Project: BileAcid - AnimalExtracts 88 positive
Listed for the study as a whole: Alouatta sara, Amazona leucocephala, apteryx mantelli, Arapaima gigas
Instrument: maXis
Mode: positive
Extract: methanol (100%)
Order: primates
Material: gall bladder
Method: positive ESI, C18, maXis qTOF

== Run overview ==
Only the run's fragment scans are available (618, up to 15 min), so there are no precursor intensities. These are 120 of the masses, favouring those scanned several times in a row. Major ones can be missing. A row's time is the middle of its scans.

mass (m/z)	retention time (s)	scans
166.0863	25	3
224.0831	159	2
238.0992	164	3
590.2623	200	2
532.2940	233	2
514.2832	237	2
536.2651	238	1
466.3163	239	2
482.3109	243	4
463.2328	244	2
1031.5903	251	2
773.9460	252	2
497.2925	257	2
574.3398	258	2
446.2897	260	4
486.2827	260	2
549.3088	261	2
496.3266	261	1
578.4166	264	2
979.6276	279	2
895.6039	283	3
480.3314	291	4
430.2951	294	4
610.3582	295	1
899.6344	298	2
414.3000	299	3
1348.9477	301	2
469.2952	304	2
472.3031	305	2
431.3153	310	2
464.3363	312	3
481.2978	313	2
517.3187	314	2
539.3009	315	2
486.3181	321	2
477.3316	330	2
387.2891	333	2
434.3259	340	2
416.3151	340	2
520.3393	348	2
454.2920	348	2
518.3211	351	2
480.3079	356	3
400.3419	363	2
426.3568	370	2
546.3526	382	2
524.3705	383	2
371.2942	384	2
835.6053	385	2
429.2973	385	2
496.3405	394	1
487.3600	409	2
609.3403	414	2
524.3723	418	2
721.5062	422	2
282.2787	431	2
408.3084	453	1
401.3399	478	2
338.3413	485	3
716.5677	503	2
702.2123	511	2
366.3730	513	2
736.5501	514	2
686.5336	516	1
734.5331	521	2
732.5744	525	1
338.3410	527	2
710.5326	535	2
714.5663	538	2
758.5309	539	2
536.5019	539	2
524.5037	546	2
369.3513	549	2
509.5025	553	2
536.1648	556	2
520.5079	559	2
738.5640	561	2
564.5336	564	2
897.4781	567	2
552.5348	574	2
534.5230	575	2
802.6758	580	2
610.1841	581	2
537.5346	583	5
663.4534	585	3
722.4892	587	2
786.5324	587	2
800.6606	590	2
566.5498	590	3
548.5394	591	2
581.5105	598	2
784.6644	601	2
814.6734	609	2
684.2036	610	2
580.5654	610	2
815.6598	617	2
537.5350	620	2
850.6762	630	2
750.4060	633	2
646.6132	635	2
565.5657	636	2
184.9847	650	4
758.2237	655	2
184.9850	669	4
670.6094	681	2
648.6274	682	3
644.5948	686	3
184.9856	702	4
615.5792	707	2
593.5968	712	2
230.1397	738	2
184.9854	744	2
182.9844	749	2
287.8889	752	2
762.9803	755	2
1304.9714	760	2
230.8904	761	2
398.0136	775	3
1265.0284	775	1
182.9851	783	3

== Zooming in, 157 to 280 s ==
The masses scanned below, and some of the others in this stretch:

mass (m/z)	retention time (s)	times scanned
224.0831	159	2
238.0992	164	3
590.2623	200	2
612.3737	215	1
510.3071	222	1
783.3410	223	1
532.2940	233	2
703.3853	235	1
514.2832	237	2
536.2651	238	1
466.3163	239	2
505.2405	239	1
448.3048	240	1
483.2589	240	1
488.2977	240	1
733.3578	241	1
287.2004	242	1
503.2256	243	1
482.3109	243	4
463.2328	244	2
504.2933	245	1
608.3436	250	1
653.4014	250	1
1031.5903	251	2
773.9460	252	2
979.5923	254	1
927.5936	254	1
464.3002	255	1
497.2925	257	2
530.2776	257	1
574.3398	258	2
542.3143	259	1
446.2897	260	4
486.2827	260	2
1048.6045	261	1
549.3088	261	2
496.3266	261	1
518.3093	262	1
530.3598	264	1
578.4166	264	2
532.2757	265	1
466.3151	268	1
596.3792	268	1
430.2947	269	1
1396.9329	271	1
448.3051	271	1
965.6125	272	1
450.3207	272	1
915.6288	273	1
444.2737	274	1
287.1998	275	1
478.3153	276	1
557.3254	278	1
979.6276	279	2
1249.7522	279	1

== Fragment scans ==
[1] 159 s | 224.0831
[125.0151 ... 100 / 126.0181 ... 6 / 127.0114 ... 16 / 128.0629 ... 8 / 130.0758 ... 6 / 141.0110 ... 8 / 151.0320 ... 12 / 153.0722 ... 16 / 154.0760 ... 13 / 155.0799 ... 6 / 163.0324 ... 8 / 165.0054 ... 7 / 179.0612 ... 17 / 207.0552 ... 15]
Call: Precursor loses CH3NO to 179.0612.

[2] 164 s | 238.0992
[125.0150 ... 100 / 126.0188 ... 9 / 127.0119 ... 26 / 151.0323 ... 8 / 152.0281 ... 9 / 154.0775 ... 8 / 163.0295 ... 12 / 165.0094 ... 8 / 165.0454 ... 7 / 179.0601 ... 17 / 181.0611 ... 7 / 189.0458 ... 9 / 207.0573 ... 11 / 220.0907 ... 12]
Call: Tentative composition C13H17ClNO+. The call may need more than this one scan. (p = 0.55).
Annotated peaks:
- 125.0150 C7H6Cl+
- 165.0094 C9H6ClO+
- 165.0454 C10H10Cl+
- 189.0458 C12H10Cl+
- 207.0573 C12H12ClO+

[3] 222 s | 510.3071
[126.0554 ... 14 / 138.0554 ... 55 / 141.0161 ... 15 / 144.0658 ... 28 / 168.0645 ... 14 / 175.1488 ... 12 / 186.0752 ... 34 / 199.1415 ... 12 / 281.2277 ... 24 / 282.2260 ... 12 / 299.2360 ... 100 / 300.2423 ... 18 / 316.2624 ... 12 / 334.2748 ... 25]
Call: Precursor loses C6H8O6 to 334.2748. By mass alone: 144.0658 C6H10NO3+, 126.0554 C6H8NO2+.

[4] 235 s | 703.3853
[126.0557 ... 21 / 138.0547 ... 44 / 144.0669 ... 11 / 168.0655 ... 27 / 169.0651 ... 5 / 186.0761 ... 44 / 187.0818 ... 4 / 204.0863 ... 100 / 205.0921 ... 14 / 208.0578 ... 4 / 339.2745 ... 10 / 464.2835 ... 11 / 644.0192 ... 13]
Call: [M+H]+ of C34H58N2O11S; a weak lead is CC(=O)NC1C(OC2CCC3(C)C(C2)CC(O)C2C3CCC3(C)C(C(C)CCC(=O)NCCS(=O)(=O)O)CCC23)OC(CO)C(O)C1O or something close to it. (p = 0.52).
Structure candidates for C34H58N2O11S [M+H]+, most likely first:
- CC(=O)NC1C(OC2CCC3(C)C(C2)CC(O)C2C3CCC3(C)C(C(C)CCC(=O)NCCS(=O)(=O)O)CCC23)OC(CO)C(O)C1O, p=0.36
- CC(=O)NC1C(OC2CCC3(C)C(CCC4C3CC(O)C3(C)C(C(C)CCC(=O)NCCS(=O)(=O)O)CCC43)C2)OC(CO)C(O)C1O, p=0.10
- CC(=O)NC1C(OC2CC3CC(O)CCC3(C)C3CCC4(C)C(C(C)CCC(=O)NCCS(=O)(=O)O)CCC4C23)OC(CO)C(O)C1O (in silico), p=0.05
- other, p=0.49
Annotated peaks:
- 126.0557 C6H8NO2+
- 138.0547 C7H8NO2+
- 168.0655 C8H10NO3+
- 169.0651 C12H9O+
- 186.0761 C8H12NO4+
- 204.0863 C8H14NO5+

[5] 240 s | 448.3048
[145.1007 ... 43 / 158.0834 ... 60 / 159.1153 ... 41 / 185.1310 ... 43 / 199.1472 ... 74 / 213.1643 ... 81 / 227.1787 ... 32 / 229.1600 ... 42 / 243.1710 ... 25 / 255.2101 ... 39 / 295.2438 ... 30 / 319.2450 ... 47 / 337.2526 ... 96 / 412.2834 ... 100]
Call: Likely glycocholic acid, CC(CCC(=O)NCC(=O)O)C1CCC2C3C(O)CC4CC(O)CCC4(C)C3CC(O)C12C or a close isomer (C26H43NO6, [M+H-H2O]+).

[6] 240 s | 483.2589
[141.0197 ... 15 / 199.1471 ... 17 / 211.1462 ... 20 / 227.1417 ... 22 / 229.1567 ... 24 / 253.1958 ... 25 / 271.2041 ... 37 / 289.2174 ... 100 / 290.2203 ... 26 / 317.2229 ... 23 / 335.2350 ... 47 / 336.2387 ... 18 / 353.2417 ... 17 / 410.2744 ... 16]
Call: Unknown.

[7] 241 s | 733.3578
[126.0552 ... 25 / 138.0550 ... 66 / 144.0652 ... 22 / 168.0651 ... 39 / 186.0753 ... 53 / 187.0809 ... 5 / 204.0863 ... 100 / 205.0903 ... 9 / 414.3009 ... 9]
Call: By mass alone: 168.0651 C8H10NO3+, 144.0652 C6H10NO3+, 138.0550 C7H8NO2+, 126.0552 C6H8NO2+.

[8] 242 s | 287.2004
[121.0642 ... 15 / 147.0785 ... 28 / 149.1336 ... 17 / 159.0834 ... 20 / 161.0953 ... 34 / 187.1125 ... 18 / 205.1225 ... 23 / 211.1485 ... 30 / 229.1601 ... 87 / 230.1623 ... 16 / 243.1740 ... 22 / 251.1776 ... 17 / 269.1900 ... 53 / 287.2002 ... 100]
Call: Precursor loses H2O to 269.1900. By mass alone: 121.0642 C8H9O+.

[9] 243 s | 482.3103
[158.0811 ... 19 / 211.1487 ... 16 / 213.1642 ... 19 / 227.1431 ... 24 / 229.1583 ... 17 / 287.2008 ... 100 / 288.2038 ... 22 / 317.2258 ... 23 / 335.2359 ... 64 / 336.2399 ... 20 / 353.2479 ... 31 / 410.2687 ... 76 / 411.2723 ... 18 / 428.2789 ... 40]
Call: C26H44NO7+; most likely C26H43NO7 as [M+H]+. No structure assigned. (p = 0.94).
Structure candidates for C26H43NO7 [M+H]+, most likely first:
- CC(CCC(=O)NCC(=O)O)C1CCC2C3C(O)CC4C(O)C(O)CCC4(C)C3CC(O)C12C, p=0.06
- CC(CCC(=O)NCC(=O)O)C1CCC2C3C(O)C(O)C4CC(O)CCC4(C)C3CC(O)C12C (in silico), p=0.05
- CC(CCC(=O)NCC(=O)O)C1CCC2C3C(O)CC4CC(O)CC(O)C4(C)C3CC(O)C12C (in silico), p=0.03
- other, p=0.86
Annotated peaks:
- 158.0811 C7H12NO3+
- 211.1487 C16H19+
- 213.1642 C16H21+
- 227.1431 C16H19O+
- 229.1583 C16H21O+
- 287.2008 C19H27O2+
- 317.2258 C24H29+
- 335.2359 C24H31O+
- 353.2479 C24H33O2+
- 410.2687 C26H36NO3+
- 428.2789 C26H38NO4+

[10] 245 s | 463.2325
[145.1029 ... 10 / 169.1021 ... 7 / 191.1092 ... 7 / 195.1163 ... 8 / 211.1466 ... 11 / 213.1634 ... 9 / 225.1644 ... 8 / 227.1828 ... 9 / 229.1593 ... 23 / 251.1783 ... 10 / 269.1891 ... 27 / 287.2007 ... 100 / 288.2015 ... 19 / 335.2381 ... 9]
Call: Tentative composition C25H35O8+. (p = 0.86).
Structure candidates for C25H34O8 [M+H]+, most likely first:
- 6-dehydrotestosterone 17-glucosiduronic acid, CC12CCC(=O)C=C1C=CC1C2CCC2(C)C(OC3OC(C(=O)O)C(O)C(O)C3O)CCC12, p=0.07
- CC12CCC3C(CC=C4C=C(OC5OC(C(=O)O)C(O)C(O)C5O)CCC43C)C1CCC2=O, p=0.06
- other, p=0.87
Annotated peaks:
- 195.1163 C15H15+
- 213.1634 C16H21+
- 225.1644 C17H21+
- 229.1593 C16H21O+
- 251.1783 C19H23+
- 269.1891 C19H25O+
- 287.2007 C19H27O2+

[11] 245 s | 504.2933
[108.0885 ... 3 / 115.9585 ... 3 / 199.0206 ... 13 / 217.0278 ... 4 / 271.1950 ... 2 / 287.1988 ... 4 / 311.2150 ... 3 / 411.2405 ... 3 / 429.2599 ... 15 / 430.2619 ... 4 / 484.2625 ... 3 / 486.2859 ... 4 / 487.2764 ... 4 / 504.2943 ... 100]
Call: Appears at about the same time as scan 9, and the two masses fit one molecule, C26H43NO7, as [M+H]+ there and [M+Na]+ here. The ion is then C26H43NNaO7+.

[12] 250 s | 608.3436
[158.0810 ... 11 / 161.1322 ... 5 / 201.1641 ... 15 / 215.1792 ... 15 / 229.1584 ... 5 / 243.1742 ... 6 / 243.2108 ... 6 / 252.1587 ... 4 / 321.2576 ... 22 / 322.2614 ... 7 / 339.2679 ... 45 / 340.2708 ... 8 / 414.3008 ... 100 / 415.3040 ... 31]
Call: Tentative composition C32H50NO10+. (p = 0.78).
Annotated peaks:
- 158.0810 C7H12NO3+
- 161.1322 C12H17+
- 201.1641 C15H21+
- 215.1792 C16H23+
- 229.1584 C16H21O+
- 243.1742 C17H23O+
- 243.2108 C18H27+
- 252.1587 C14H22NO3+
- 321.2576 C24H33+
- 339.2679 C24H35O+
- 414.3008 C26H40NO3+

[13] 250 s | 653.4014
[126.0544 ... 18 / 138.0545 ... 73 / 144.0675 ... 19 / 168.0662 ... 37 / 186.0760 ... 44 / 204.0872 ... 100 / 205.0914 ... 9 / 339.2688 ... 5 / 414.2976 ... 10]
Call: [M+H]+ of C34H56N2O10; a weak lead is CC(=O)NC1C(OC2CCC3(C)C(C2)CC(O)C2C3CCC3(C)C(C(C)CCC(=O)NCC(=O)O)CCC23)OC(CO)C(O)C1O or something close to it. (p = 0.50).
Annotated peaks:
- 126.0544 C6H8NO2+
- 138.0545 C7H8NO2+
- 144.0675 C9H8N2+•
- 168.0662 C8H10NO3+
- 186.0760 C8H12NO4+
- 204.0872 C8H14NO5+
- 339.2688 C24H35O+

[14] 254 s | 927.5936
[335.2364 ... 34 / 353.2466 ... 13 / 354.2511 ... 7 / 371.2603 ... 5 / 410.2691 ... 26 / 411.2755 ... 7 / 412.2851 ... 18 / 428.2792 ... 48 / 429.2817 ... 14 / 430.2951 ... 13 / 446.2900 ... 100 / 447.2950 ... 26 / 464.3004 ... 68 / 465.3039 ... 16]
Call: Ion formula C52H83N2O12+; adduct and structure open. (p = 0.97). Class: Steroids and steroid derivatives.
Annotated peaks:
- 335.2364 C24H31O+
- 353.2466 C24H33O2+
- 410.2691 C26H36NO3+
- 412.2851 C26H38NO3+
- 428.2792 C26H38NO4+
- 430.2951 C26H40NO4+
- 446.2900 C26H40NO5+
- 464.3004 C26H42NO6+

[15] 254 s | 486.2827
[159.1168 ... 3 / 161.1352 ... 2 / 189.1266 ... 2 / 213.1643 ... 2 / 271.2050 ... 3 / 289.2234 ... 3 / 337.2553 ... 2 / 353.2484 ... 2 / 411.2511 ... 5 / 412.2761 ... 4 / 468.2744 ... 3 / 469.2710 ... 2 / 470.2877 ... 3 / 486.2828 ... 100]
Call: Tentative composition C26H41NNaO6+.

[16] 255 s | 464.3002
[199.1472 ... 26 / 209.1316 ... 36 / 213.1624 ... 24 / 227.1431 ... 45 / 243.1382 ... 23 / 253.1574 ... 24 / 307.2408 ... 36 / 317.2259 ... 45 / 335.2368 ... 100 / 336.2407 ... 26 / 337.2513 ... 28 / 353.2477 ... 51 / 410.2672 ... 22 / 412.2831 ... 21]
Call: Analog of glycocholic acid (CC(CCC(=O)NCC(=O)O)C1CCC2C3C(O)CC4CC(O)CCC4(C)C3CC(O)C12C); mass difference -2.0157, -H2. So [M+H]+ of C26H41NO6. The scaffold is a hypothesis.
Annotated peaks:
- 199.1472 C15H19+
- 209.1316 C16H17+
- 227.1431 C16H19O+
- 253.1574 C18H21O+
- 307.2408 C23H31+
- 317.2259 C24H29+
- 335.2368 C24H31O+
- 337.2513 C24H33O+
- 353.2477 C24H33O2+
- 410.2672 C26H36NO3+

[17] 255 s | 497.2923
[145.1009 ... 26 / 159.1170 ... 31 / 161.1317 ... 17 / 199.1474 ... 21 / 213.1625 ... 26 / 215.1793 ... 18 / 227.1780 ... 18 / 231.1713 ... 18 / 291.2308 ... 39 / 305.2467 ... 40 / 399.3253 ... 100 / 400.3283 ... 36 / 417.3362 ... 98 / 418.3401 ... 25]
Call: Neutral formula C27H48O8S ([M+H-2H2O]+); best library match CARP toxin, SMILES CC(CCCC(CO)COS(=O)(=O)O)C1CCC2C3C(O)CC4CC(O)CCC4(C)C3CC(O)C12C.
Annotated peaks:
- 145.1009 C11H13+
- 159.1170 C12H15+
- 161.1317 C12H17+
- 199.1474 C15H19+
- 213.1625 C16H21+
- 215.1793 C16H23+
- 291.2308 C19H31O2+
- 305.2467 C20H33O2+
- 399.3253 C27H43O2+
- 417.3362 C27H45O3+

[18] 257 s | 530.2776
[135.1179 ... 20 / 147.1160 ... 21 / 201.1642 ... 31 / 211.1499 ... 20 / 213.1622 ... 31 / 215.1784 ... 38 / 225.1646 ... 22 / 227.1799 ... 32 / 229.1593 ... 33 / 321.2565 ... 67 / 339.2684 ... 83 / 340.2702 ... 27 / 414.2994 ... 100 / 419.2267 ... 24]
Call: Ion formula C26H44NO8S+; adduct and structure open. (p = 0.99). Class: Steroids and steroid derivatives.
Annotated peaks:
- 147.1160 C11H15+
- 201.1642 C15H21+
- 215.1784 C16H23+
- 227.1799 C17H23+
- 229.1593 C16H21O+
- 321.2565 C24H33+
- 339.2684 C24H35O+

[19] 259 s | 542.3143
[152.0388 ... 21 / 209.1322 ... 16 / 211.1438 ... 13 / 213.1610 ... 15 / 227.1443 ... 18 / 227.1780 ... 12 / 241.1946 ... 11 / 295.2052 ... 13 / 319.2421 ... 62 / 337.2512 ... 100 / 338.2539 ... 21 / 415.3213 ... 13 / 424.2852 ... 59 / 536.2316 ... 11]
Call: C28H48NO7S+; most likely C28H47NO7S as [M+H]+. No structure assigned.

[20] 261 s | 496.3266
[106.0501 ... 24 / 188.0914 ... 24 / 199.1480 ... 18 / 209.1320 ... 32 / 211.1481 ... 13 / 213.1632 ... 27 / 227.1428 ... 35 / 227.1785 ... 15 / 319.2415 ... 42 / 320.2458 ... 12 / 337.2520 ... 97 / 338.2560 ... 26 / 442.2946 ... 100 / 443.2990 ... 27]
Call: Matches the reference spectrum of Ser-CA. Formula C27H45NO7, ion [M+H]+, structure CC(CCC(=O)NC(CO)C(=O)O)C1CCC2C3C(O)CC4CC(O)CCC4(C)C3CC(O)C12C. Regioisomers cannot be ruled out by MS2.
Annotated peaks:
- 106.0501 C3H8NO3+
- 188.0914 C8H14NO4+
- 199.1480 C15H19+
- 209.1320 C16H17+
- 211.1481 C16H19+
- 213.1632 C16H21+
- 227.1428 C16H19O+
- 227.1785 C17H23+
- 319.2415 C24H31+
- 337.2520 C24H33O+
- 442.2946 C27H40NO4+

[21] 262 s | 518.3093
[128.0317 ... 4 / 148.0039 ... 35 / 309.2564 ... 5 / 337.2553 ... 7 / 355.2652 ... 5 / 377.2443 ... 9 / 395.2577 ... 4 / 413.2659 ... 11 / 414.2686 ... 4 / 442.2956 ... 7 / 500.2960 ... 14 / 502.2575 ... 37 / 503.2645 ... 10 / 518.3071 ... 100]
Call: Appears at about the same time as scan 20, and together they fit one molecule, C27H45NO7, as [M+H]+ there and [M+Na]+ here. That would make the ion C27H45NNaO7+.

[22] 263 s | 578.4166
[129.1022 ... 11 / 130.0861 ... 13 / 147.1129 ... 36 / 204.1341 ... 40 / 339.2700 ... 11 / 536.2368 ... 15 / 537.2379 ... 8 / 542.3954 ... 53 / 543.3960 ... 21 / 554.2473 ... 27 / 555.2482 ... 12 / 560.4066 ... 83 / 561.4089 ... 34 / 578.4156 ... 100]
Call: Precursor loses H2O to 560.4066, 2 H2O to 542.3954. By mass alone: 147.1129 C6H15N2O2+, 130.0861 C6H12NO2+, 129.1022 C6H13N2O+.

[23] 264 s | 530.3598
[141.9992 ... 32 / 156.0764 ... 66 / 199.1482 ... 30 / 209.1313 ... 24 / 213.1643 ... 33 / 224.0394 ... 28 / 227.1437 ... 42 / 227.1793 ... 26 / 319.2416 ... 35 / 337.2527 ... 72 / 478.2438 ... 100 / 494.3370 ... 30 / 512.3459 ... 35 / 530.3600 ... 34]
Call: By mass alone: 156.0764 C6H10N3O2+.

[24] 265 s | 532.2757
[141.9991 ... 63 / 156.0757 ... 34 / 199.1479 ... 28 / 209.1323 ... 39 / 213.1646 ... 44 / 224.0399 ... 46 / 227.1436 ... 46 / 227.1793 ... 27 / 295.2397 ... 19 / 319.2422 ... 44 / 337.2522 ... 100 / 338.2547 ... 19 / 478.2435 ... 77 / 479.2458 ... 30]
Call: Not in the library, but it fragments like a known compound (CC(CCC(=O)NCCS(=O)(=O)O)C1C(O)CC2C3C(O)CC4CC(O)CCC4(C)C3CCC21C) offset by +15.9772 = +S -O. Ion C26H46NO6S2+, neutral C26H45NO6S2. The formula is firmer than the structure.
Annotated peaks:
- 141.9991 C2H8NO2S2+
- 199.1479 C15H19+
- 209.1323 C16H17+
- 224.0399 C7H14NO3S2+
- 227.1436 C16H19O+
- 227.1793 C17H23+
- 319.2422 C24H31+
- 337.2522 C24H33O+
- 478.2435 C26H40NO3S2+

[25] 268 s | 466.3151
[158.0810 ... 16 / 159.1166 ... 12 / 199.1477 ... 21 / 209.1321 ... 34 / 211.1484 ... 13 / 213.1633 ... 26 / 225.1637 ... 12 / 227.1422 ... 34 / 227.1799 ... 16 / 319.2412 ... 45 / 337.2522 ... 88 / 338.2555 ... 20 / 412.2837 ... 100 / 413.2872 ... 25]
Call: C26H43NO6, [M+H]+: glycocholic acid or an isomer (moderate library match). CC(CCC(=O)NCC(=O)O)C1CCC2C3C(O)CC4CC(O)CCC4(C)C3CC(O)C12C Alternative with the same formula: glycohyocholic acid (CC(CCC(=O)NCC(=O)O)C1CCC2C3C(O)C(O)C4CC(O)CCC4(C)C3CCC12C).
Annotated peaks:
- 158.0810 C7H12NO3+
- 159.1166 C12H15+
- 199.1477 C15H19+
- 209.1321 C16H17+
- 211.1484 C16H19+
- 213.1633 C16H21+
- 225.1637 C17H21+
- 227.1422 C16H19O+
- 227.1799 C17H23+
- 319.2412 C24H31+
- 337.2522 C24H33O+
- 412.2837 C26H38NO3+

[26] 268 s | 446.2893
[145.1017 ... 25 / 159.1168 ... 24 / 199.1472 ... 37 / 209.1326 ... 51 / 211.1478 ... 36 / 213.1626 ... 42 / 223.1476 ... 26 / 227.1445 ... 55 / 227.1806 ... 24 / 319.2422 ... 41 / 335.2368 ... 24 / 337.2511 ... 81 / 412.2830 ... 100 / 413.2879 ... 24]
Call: C26H40NO5+; most likely C26H43NO7 as [M+H-2H2O]+. No structure assigned. (p = 0.77). Class: Steroids and steroid derivatives.
Annotated peaks:
- 145.1017 C11H13+
- 159.1168 C12H15+
- 199.1472 C15H19+
- 209.1326 C16H17+
- 211.1478 C16H19+
- 213.1626 C16H21+
- 223.1476 C17H19+
- 319.2422 C24H31+
- 335.2368 C24H31O+
- 337.2511 C24H33O+

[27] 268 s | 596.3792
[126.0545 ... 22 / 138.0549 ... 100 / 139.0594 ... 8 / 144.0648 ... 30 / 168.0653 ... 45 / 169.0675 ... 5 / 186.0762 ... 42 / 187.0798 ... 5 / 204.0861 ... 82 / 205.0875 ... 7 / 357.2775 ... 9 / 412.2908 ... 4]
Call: [M+H]+ of C32H53NO9; a weak lead is CC(=O)NC1C(OC2CC3C4CCC(C(C)CCC(=O)O)C4(C)CCC3C3(C)CCC(O)CC23)OC(CO)C(O)C1O or something close to it. (p = 0.52). Class: Steroids and steroid derivatives.
Structure candidates for C32H53NO9 [M+H]+, most likely first:
- CC(=O)NC1C(OC2CC3C4CCC(C(C)CCC(=O)O)C4(C)CCC3C3(C)CCC(O)CC23)OC(CO)C(O)C1O, p=0.11
- CC(=O)NC1C(OC2CCC3(C)C(C2)CC(O)C2C3CCC3(C)C(C(C)CCC(=O)O)CCC23)OC(CO)C(O)C1O, p=0.08
- CC(=O)NC1C(OC2CC3CC(O)CCC3(C)C3CCC4(C)C(C(C)CCC(=O)O)CCC4C23)OC(CO)C(O)C1O, p=0.05
- CC(=O)NC1C(OC2CCC3(C)C(CCC4C3CC(O)C3(C)C(C(C)CCC(=O)O)CCC43)C2)OC(CO)C(O)C1O, p=0.05
- CC(=O)NC1C(OC2CCC3(C)C(C2)C(O)CC2C4CCC(C(C)CCC(=O)O)C4(C)CCC23)OC(CO)C(O)C1O, p=0.04
- other, p=0.67
Annotated peaks:
- 126.0545 C6H8NO2+
- 138.0549 C7H8NO2+
- 144.0648 C6H10NO3+
- 168.0653 C8H10NO3+
- 186.0762 C8H12NO4+
- 204.0861 C8H14NO5+
- 357.2775 C24H37O2+
- 412.2908 C19H42NO8+

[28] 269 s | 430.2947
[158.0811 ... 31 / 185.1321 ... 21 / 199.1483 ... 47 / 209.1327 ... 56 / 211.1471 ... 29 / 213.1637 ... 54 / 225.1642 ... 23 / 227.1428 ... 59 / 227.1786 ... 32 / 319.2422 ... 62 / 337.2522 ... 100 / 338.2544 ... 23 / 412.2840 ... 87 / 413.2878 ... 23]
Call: Comes out with scan 25, and the two masses fit one molecule, C26H43NO6, as [M+H]+ there and [M+H-2H2O]+ here. That would make the ion C26H40NO4+.
Annotated peaks:
- 158.0811 C7H12NO3+
- 185.1321 C14H17+
- 199.1483 C15H19+
- 209.1327 C16H17+
- 211.1471 C16H19+
- 213.1637 C16H21+
- 225.1642 C17H21+
- 227.1428 C16H19O+
- 227.1786 C17H23+
- 319.2422 C24H31+
- 337.2522 C24H33O+
- 412.2840 C26H38NO3+

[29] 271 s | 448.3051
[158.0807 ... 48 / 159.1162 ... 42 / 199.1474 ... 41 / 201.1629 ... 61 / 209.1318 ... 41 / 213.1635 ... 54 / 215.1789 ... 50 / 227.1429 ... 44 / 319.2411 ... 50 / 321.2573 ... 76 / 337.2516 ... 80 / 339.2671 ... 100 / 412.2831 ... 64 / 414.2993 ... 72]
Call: Ion formula C26H42NO5+; adduct and structure open. (p = 0.99). Class: Steroids and steroid derivatives.
Annotated peaks:
- 158.0807 C7H12NO3+
- 159.1162 C12H15+
- 199.1474 C15H19+
- 201.1629 C15H21+
- 209.1318 C16H17+
- 213.1635 C16H21+
- 215.1789 C16H23+
- 227.1429 C16H19O+
- 319.2411 C24H31+
- 321.2573 C24H33+
- 337.2516 C24H33O+
- 339.2671 C24H35O+
- 412.2831 C26H38NO3+

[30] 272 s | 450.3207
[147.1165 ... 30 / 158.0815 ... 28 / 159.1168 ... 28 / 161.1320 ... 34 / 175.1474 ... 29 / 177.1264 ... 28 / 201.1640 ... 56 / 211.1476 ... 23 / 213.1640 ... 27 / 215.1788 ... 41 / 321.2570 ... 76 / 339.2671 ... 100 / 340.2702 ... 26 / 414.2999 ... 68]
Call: Neutral formula C26H43NO5 ([M+H]+); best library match Glycoursodeoxycholic acid, SMILES CC(CCC(=O)NCC(=O)O)C1CCC2C3C(O)CC4CC(O)CCC4(C)C3CCC12C. Ambiguous: glycodeoxycholic acid (CC(CCC(=O)NCC(=O)O)C1CCC2C3CCC4CC(O)CCC4(C)C3CC(O)C12C) fits too.
Annotated peaks:
- 147.1165 C11H15+
- 158.0815 C7H12NO3+
- 159.1168 C12H15+
- 161.1320 C12H17+
- 175.1474 C13H19+
- 177.1264 C12H17O+
- 201.1640 C15H21+
- 211.1476 C16H19+
- 213.1640 C16H21+
- 215.1788 C16H23+
- 321.2570 C24H33+
- 339.2671 C24H35O+
- 414.2999 C26H40NO3+

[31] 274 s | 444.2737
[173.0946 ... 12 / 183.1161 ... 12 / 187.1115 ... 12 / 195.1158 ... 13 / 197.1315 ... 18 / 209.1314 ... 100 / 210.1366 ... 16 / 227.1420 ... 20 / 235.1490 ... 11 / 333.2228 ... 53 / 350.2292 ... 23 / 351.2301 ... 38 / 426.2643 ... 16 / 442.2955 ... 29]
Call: No annotation.

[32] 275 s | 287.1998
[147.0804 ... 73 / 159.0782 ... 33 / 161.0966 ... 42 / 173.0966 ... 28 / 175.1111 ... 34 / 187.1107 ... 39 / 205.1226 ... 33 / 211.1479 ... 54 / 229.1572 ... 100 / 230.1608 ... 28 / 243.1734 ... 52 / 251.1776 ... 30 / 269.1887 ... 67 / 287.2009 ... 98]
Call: Ion formula C19H27O2+; adduct and structure open. (p = 0.99).
Annotated peaks:
- 147.0804 C10H11O+
- 161.0966 C11H13O+
- 173.0966 C12H13O+
- 175.1111 C12H15O+
- 187.1107 C13H15O+
- 205.1226 C13H17O2+
- 211.1479 C16H19+
- 243.1734 C17H23O+
- 269.1887 C19H25O+
- 287.2009 C19H27O2+ precursor

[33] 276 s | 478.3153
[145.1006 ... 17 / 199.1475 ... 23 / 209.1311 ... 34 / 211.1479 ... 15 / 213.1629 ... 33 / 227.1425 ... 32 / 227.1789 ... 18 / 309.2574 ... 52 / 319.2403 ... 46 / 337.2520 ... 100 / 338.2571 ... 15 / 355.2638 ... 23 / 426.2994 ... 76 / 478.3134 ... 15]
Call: Ion formula C27H44NO6+; adduct and structure open. (p = 0.99).
Annotated peaks:
- 145.1006 C11H13+
- 199.1475 C15H19+
- 211.1479 C16H19+
- 213.1629 C16H21+
- 227.1425 C16H19O+
- 227.1789 C17H23+
- 309.2574 C23H33+
- 337.2520 C24H33O+
- 355.2638 C24H35O2+
- 478.3134 C27H44NO6+ precursor

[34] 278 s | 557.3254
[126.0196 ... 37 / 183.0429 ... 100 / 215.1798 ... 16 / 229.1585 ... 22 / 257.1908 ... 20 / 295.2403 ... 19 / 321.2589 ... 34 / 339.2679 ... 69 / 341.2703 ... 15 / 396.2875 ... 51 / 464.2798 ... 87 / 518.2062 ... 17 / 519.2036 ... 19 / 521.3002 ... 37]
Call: Likely CC(CCC(=O)NCC(=O)NCCS(=O)(=O)O)C1CCC2C3CCC4CC(O)CCC4(C)C3CC(O)C12C or a close isomer (C28H48N2O7S, [M+H]+). (p = 0.73). Class: Steroids and steroid derivatives.
Structure candidates for C28H48N2O7S [M+H]+, most likely first:
- CC(CCC(=O)NCC(=O)NCCS(=O)(=O)O)C1CCC2C3CCC4CC(O)CCC4(C)C3CC(O)C12C, p=0.13
- CC(CCC(=O)N(CCS(=O)(=O)O)CC(N)=O)C1CCC2C3CCC4CC(O)CCC4(C)C3CC(O)C12C, p=0.05
- other, p=0.82
Annotated peaks:
- 215.1798 C16H23+
- 229.1585 C16H21O+
- 339.2679 C24H35O+
- 396.2875 C23H40O5+•

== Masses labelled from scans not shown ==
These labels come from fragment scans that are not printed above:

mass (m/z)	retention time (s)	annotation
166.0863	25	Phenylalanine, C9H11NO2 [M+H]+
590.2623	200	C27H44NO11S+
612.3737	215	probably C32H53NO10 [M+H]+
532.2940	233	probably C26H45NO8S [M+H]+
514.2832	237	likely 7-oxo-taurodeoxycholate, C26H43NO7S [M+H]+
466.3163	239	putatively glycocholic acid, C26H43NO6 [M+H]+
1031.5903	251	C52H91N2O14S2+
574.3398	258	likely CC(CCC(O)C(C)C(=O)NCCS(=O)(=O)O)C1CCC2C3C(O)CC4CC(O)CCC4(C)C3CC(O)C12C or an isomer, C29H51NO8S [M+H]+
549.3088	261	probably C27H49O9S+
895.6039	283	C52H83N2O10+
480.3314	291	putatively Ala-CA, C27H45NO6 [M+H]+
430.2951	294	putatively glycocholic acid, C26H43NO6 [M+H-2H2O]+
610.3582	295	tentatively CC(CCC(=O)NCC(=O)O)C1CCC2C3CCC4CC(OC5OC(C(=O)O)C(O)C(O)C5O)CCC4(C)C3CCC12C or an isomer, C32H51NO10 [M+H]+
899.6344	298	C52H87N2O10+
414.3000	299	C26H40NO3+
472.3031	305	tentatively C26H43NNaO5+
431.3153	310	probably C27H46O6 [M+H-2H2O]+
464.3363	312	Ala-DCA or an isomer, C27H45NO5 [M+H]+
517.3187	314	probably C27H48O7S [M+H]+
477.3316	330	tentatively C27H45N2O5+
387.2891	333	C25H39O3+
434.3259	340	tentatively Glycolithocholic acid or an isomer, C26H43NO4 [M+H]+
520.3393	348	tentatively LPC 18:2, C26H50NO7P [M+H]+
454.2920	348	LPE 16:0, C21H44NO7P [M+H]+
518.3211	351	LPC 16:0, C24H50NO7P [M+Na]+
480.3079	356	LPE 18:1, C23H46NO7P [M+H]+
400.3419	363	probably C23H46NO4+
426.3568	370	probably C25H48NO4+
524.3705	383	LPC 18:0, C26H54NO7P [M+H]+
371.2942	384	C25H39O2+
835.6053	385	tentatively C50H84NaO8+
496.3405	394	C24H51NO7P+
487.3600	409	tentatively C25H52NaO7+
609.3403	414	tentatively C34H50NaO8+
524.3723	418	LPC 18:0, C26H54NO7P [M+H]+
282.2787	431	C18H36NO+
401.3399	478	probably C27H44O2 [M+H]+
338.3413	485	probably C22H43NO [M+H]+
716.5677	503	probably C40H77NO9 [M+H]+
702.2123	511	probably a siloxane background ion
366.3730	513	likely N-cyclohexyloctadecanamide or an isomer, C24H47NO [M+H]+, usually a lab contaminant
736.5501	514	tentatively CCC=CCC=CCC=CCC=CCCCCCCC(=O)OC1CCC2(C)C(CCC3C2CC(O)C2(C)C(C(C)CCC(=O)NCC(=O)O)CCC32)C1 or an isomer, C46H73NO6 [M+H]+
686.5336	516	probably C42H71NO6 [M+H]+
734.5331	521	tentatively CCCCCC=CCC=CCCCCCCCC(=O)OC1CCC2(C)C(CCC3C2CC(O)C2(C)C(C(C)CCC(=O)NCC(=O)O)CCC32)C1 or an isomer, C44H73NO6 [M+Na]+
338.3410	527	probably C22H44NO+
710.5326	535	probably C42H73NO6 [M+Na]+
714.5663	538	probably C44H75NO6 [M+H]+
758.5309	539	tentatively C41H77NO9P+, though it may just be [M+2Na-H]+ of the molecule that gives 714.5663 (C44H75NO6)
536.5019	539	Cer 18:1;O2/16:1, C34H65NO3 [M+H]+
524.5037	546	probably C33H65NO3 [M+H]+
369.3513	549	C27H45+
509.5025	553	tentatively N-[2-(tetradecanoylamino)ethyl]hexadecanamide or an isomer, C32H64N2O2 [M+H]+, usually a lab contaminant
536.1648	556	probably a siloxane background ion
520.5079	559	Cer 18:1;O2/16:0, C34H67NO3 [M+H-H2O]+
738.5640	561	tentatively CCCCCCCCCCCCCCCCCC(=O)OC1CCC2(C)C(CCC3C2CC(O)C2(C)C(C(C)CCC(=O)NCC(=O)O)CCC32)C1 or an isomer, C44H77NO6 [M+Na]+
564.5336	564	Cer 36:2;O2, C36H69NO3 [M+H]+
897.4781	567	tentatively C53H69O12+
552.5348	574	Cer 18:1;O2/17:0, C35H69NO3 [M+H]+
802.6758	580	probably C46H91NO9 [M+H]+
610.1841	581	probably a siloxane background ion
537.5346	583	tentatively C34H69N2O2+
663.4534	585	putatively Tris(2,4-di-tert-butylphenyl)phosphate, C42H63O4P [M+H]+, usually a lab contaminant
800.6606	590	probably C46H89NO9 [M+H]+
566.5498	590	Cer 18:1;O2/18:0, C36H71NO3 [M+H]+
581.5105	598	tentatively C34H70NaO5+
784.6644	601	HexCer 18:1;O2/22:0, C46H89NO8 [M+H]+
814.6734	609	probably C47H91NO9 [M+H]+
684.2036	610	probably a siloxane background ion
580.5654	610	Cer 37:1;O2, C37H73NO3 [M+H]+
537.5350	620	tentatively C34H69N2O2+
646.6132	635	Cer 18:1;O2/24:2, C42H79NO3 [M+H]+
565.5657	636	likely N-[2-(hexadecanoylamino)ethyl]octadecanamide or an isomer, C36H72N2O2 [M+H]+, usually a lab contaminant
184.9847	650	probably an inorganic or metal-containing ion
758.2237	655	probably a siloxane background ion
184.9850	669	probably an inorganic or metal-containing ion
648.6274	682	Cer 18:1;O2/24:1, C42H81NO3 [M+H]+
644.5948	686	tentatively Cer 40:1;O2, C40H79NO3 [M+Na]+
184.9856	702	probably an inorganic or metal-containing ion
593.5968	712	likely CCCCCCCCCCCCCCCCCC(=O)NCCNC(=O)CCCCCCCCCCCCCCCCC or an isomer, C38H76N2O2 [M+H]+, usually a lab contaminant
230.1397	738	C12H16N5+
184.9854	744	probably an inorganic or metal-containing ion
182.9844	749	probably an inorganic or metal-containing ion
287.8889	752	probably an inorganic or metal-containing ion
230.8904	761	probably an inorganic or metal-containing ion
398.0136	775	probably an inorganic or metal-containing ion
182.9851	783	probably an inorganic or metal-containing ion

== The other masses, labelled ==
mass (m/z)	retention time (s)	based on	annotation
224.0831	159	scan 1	not assigned
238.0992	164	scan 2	tentatively C13H17ClNO+
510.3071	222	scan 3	not assigned
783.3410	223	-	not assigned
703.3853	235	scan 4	tentatively CC(=O)NC1C(OC2CCC3(C)C(C2)CC(O)C2C3CCC3(C)C(C(C)CCC(=O)NCCS(=O)(=O)O)CCC23)OC(CO)C(O)C1O or an isomer, C34H58N2O11S [M+H]+
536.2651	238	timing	probably [M+Na]+ of the molecule that gives 514.2832 (likely 7-oxo-taurodeoxycholate)
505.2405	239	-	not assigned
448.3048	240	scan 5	likely glycocholic acid or an isomer, C26H43NO6 [M+H-H2O]+
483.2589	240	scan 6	not assigned
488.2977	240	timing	probably [M+Na]+ of the molecule that gives 466.3163 (putatively glycocholic acid)
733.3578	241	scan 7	not assigned
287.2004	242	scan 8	not assigned
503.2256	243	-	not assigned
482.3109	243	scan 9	probably C26H43NO7 [M+H]+
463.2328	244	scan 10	tentatively C25H35O8+
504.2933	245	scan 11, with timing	probably [M+Na]+ of the molecule that gives 482.3109 (C26H43NO7)
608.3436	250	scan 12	tentatively C32H50NO10+
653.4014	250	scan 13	tentatively CC(=O)NC1C(OC2CCC3(C)C(C2)CC(O)C2C3CCC3(C)C(C(C)CCC(=O)NCC(=O)O)CCC23)OC(CO)C(O)C1O or an isomer, C34H56N2O10 [M+H]+
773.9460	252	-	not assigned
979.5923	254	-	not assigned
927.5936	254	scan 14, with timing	probably [2M+H]+ of the molecule that gives 464.3002 (C26H41NO6)
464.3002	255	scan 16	probably C26H41NO6 [M+H]+
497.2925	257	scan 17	putatively CARP toxin, C27H48O8S [M+H-2H2O]+
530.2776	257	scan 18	C26H44NO8S+
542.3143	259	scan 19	probably C28H47NO7S [M+H]+
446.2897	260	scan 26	probably C26H43NO7 [M+H-2H2O]+
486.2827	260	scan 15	tentatively C26H41NNaO6+
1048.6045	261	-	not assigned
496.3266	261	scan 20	putatively Ser-CA, C27H45NO7 [M+H]+
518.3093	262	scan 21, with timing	probably [M+Na]+ of the molecule that gives 496.3266 (putatively Ser-CA)
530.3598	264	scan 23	not assigned
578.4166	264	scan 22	not assigned
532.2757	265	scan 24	C26H46NO6S2+
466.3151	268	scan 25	tentatively glycocholic acid or an isomer, C26H43NO6 [M+H]+
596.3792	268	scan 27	tentatively CC(=O)NC1C(OC2CC3C4CCC(C(C)CCC(=O)O)C4(C)CCC3C3(C)CCC(O)CC23)OC(CO)C(O)C1O or an isomer, C32H53NO9 [M+H]+
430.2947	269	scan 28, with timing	probably [M+H-2H2O]+ of the molecule that gives 466.3151 (tentatively glycocholic acid or an isomer)
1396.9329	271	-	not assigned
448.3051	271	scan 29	C26H42NO5+
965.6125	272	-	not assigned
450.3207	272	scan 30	putatively Glycoursodeoxycholic acid or an isomer, C26H43NO5 [M+H]+
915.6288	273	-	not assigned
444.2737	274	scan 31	not assigned
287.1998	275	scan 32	C19H27O2+
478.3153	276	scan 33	C27H44NO6+
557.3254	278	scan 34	likely CC(CCC(=O)NCC(=O)NCCS(=O)(=O)O)C1CCC2C3CCC4CC(O)CCC4(C)C3CC(O)C12C or an isomer, C28H48N2O7S [M+H]+
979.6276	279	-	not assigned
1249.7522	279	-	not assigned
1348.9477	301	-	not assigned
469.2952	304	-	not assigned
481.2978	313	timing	probably [M+H-2H2O]+ of the molecule that gives 517.3187 (C27H48O7S)
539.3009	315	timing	probably [M+Na]+ of the molecule that gives 517.3187 (C27H48O7S)
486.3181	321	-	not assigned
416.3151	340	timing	probably [M+H-H2O]+ of the molecule that gives 434.3259 (tentatively Glycolithocholic acid or an isomer)
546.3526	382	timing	probably [M+Na]+ of the molecule that gives 524.3705 (LPC 18:0)
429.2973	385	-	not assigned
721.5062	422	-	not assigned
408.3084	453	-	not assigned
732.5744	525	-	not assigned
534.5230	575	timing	probably [M+H-H2O]+ of the molecule that gives 552.5348 (Cer 18:1;O2/17:0)
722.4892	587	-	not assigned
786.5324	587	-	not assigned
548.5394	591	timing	probably [M+H-H2O]+ of the molecule that gives 566.5498 (Cer 18:1;O2/18:0)
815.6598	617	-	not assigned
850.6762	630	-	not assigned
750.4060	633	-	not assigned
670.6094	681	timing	probably [M+Na]+ of the molecule that gives 648.6274 (Cer 18:1;O2/24:1)
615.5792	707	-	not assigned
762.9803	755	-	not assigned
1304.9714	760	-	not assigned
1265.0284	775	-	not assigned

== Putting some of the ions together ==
- At 237 s, 2 masses probably come from one molecule, likely 7-oxo-taurodeoxycholate (C26H43NO7S): 514.2832 [M+H]+ and 536.2651 [M+Na]+.
- At 239 s, 2 masses probably come from one molecule, putatively glycocholic acid (C26H43NO6): 466.3163 [M+H]+ and 488.2977 [M+Na]+.
- At 243 s, 2 masses probably come from one molecule, C26H43NO7: 482.3109 [M+H]+ and 504.2933 [M+Na]+.
- At 255 s, 2 masses probably come from one molecule, C26H41NO6: 464.3002 [M+H]+ and 927.5936 [2M+H]+.
- At 261 s, 2 masses probably come from one molecule, putatively Ser-CA (C27H45NO7): 496.3266 [M+H]+ and 518.3093 [M+Na]+.
- At 268 s, 2 masses probably come from one molecule, tentatively glycocholic acid or an isomer (C26H43NO6): 466.3151 [M+H]+ and 430.2947 [M+H-2H2O]+.
- At 314 s, 3 masses probably come from one molecule, C27H48O7S: 517.3187 [M+H]+, 539.3009 [M+Na]+ and 481.2978 [M+H-2H2O]+.
- At 340 s, 2 masses probably come from one molecule, tentatively Glycolithocholic acid or an isomer (C26H43NO4): 434.3259 [M+H]+ and 416.3151 [M+H-H2O]+.
- At 383 s, 2 masses probably come from one molecule, LPC 18:0 (C26H54NO7P): 524.3705 [M+H]+ and 546.3526 [M+Na]+.
- At 574 s, 2 masses probably come from one molecule, Cer 18:1;O2/17:0 (C35H69NO3): 552.5348 [M+H]+ and 534.5230 [M+H-H2O]+.
- At 590 s, 2 masses probably come from one molecule, Cer 18:1;O2/18:0 (C36H71NO3): 566.5498 [M+H]+ and 548.5394 [M+H-H2O]+.
- At 682 s, 2 masses probably come from one molecule, Cer 18:1;O2/24:1 (C42H81NO3): 648.6274 [M+H]+ and 670.6094 [M+Na]+.